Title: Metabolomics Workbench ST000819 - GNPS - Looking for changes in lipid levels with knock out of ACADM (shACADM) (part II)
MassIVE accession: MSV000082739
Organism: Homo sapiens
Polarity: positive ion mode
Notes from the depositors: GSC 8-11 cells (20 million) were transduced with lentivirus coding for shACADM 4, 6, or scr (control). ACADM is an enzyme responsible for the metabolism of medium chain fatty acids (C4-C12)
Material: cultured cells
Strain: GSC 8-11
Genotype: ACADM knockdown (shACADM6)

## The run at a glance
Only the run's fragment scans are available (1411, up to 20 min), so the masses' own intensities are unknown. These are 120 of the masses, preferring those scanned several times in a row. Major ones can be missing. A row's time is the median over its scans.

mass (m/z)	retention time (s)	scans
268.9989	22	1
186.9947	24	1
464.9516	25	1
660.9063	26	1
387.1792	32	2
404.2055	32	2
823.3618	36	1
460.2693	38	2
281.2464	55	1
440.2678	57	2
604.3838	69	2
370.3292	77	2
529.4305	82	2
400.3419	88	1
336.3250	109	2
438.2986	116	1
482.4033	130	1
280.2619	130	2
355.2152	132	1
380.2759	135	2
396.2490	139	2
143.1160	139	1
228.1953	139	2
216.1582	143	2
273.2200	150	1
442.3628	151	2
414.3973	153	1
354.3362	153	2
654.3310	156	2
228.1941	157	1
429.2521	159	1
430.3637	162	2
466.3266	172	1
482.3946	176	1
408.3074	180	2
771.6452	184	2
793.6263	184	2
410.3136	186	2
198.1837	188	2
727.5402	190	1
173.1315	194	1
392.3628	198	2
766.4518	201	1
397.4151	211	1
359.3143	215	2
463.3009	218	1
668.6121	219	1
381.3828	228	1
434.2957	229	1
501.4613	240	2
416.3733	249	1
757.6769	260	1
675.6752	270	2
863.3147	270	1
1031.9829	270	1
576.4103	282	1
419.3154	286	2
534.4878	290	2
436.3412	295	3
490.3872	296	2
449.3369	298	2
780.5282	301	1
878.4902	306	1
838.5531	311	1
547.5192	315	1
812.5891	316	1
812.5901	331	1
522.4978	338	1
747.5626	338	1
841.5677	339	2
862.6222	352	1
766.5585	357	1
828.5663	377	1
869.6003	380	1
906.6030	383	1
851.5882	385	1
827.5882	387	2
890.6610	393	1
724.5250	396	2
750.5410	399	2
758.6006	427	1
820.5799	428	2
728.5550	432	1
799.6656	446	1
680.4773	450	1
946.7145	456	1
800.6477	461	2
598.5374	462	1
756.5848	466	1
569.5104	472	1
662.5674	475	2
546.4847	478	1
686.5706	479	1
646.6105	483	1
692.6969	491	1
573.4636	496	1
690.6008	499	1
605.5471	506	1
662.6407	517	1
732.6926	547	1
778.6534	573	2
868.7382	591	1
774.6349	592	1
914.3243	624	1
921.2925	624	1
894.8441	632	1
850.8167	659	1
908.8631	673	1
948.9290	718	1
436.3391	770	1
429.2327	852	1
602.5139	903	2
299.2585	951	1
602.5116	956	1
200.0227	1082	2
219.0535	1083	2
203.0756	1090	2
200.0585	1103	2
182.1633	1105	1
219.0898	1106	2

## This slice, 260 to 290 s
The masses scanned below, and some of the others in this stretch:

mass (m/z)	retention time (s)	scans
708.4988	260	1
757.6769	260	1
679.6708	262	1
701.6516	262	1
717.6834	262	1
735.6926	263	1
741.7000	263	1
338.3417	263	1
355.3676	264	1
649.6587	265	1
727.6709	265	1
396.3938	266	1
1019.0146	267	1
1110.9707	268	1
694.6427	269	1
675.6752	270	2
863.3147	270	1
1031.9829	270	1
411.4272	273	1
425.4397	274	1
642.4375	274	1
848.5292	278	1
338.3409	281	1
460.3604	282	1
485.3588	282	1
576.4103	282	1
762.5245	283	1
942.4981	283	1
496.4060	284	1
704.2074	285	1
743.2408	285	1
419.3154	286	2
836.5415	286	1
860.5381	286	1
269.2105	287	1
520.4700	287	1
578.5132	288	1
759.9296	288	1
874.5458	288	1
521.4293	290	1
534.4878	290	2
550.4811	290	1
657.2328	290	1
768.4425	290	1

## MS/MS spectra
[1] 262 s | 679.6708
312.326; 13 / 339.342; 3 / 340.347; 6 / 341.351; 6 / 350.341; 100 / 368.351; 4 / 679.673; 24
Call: Ion formula probably C43H87N2O3+. This scan alone may not settle the call.

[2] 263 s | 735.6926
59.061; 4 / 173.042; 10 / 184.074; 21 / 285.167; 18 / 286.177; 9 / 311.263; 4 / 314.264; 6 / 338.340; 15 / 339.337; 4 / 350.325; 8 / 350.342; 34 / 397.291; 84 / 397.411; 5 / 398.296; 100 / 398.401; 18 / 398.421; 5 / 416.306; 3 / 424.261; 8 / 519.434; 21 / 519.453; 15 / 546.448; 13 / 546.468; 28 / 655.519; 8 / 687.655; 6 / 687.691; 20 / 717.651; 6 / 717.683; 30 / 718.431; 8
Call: Mass differences fit H2O to 717.683, CH4S to 687.691.

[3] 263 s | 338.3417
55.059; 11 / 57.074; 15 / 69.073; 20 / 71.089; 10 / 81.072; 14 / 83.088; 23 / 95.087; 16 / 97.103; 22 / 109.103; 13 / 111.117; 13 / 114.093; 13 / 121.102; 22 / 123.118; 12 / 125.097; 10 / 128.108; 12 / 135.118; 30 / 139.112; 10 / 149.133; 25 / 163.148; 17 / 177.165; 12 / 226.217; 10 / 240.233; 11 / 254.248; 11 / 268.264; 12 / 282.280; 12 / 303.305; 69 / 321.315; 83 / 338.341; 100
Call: A weak lead: FA 22:1 amide, C22H43NO, [M+H]+.

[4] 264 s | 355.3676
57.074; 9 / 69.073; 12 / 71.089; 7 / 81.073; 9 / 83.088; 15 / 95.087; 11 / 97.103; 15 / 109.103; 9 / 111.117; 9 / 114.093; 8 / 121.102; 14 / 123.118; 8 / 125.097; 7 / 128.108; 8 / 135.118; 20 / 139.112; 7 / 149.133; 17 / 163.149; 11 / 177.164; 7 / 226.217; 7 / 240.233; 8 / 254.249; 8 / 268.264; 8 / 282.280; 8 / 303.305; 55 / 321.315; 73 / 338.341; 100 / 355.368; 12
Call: Ion formula probably C22H47N2O+.

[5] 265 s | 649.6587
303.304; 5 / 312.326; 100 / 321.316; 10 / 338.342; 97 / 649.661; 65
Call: Ion formula probably C42H85N2O2+.

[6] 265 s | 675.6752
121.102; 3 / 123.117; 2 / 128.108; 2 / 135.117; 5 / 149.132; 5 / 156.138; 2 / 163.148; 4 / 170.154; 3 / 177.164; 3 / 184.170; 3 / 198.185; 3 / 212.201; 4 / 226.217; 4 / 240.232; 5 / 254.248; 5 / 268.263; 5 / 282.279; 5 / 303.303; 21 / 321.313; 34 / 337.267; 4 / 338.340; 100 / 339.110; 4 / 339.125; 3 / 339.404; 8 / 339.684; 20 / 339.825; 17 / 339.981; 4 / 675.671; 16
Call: Probably FA 22:1 amide, C22H43NO, as [2M+H]+. Another ion of the same compound would help confirm this.

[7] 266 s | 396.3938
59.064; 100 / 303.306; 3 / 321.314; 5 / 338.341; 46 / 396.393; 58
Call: Ion formula probably C24H50N3O+. Another ion of the same compound would help confirm this.

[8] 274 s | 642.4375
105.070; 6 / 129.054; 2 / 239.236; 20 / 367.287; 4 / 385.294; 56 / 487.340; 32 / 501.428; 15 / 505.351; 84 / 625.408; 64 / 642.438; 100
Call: Tentative formulas, best first: C38H60NO7+ 0.41. Low-mass fragments fit 105.070 C8H9+.

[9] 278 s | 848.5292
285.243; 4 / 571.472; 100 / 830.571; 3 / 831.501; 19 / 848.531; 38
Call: phosphatidylinositol; PI 34:4; C43H75O13P; [M+NH4]+.

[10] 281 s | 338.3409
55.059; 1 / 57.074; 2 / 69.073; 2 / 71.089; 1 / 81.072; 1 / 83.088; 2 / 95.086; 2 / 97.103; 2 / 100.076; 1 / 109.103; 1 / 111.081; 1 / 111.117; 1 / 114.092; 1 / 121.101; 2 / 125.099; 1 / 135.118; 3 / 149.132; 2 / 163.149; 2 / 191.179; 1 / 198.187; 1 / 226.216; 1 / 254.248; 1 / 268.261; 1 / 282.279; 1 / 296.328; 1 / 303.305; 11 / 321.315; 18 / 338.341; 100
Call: Composition C22H44NO+; not identified further. Class: Fatty Acyls.

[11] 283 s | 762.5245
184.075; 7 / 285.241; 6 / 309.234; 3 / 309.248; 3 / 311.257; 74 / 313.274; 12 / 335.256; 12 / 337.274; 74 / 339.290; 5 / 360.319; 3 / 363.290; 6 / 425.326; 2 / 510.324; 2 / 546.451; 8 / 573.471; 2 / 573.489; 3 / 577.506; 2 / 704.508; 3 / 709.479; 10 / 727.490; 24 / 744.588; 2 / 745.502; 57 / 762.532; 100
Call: Ion formula probably C40H77NO10P+.

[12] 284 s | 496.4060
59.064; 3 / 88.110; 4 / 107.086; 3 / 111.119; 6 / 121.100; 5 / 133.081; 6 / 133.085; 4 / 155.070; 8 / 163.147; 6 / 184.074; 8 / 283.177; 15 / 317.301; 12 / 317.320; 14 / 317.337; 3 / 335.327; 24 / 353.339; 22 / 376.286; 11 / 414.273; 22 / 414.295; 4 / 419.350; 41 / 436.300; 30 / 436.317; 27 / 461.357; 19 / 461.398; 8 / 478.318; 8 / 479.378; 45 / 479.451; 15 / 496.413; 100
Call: Mass differences fit NH3 to 479.378. Low-mass fragments fit 107.086 C8H11+.

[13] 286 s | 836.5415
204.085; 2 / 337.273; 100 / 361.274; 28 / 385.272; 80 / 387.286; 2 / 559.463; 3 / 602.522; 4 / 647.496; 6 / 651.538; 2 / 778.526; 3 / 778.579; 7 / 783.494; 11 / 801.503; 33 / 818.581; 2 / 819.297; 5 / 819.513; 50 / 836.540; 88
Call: Likely formula C46H75O10P ([M+NH4]+, ion C46H79NO10P+).

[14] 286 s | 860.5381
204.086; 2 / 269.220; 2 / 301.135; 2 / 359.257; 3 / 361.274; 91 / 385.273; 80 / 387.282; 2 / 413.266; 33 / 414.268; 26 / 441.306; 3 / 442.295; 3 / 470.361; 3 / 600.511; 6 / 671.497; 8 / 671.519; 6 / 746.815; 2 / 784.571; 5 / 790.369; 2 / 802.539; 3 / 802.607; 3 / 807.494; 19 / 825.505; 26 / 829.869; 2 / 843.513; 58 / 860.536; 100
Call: Ion formula probably C48H79NO10P+.

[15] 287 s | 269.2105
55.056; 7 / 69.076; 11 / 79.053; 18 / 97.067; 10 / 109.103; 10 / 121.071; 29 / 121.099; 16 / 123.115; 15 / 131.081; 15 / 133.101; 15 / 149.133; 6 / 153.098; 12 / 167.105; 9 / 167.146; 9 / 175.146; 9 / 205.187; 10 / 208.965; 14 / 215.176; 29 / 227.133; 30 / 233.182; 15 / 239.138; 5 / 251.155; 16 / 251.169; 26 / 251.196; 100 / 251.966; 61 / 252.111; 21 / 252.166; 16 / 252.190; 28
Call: Low-mass fragments fit 149.133 C11H17+.

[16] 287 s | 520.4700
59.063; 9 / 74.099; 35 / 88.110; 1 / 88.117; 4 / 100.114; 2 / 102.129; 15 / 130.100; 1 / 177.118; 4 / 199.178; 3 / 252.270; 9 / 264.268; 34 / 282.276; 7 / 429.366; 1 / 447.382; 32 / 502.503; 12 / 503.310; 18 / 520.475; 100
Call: Fragments are those of a ceramide. Mass fits Cer 18:1;O2/15:2, C33H61NO3, as [M+H]+. Double-bond positions are not determined.

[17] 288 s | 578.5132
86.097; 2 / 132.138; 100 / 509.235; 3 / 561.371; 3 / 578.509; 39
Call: Tentative formulas, best first: C36H68NO4+ 0.72. Low-mass fragments fit 132.138 C7H18NO+.

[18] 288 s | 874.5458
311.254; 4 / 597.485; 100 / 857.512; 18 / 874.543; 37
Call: Lipid: PI 36:5 (C45H77O13P, [M+NH4]+). Sum composition; the individual chains are not resolved.

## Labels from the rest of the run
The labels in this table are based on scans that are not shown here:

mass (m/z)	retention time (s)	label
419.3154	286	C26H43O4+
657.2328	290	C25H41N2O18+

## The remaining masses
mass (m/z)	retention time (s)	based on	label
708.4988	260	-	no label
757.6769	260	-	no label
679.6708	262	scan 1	tentatively C43H87N2O3+
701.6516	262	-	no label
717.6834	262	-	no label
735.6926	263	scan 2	no label
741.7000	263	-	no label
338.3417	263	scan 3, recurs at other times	tentatively FA 22:1 amide, C22H43NO [M+H]+, usually a lab contaminant (perhaps background, or a peak's tail)
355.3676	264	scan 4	tentatively C22H47N2O+
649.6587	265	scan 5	tentatively C42H85N2O2+
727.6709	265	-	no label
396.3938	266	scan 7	tentatively C24H50N3O+
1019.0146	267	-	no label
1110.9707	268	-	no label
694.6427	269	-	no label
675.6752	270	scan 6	likely FA 22:1 amide, C22H43NO [2M+H]+, usually a lab contaminant
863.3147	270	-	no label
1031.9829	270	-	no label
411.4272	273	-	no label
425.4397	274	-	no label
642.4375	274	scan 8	no label
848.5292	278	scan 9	PI 34:4, C43H75O13P [M+NH4]+
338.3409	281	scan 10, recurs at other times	C22H44NO+ (perhaps background, or a peak's tail)
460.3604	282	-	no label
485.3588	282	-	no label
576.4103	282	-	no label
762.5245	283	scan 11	tentatively C40H77NO10P+
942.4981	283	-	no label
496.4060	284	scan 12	no label
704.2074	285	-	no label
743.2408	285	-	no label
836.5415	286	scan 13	probably C46H75O10P [M+NH4]+
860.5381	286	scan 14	tentatively C48H79NO10P+
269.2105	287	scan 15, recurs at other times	no label (perhaps background, or a peak's tail)
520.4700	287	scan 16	Cer 18:1;O2/15:2, C33H61NO3 [M+H]+
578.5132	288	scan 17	no label
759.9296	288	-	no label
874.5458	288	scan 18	PI 36:5, C45H77O13P [M+NH4]+
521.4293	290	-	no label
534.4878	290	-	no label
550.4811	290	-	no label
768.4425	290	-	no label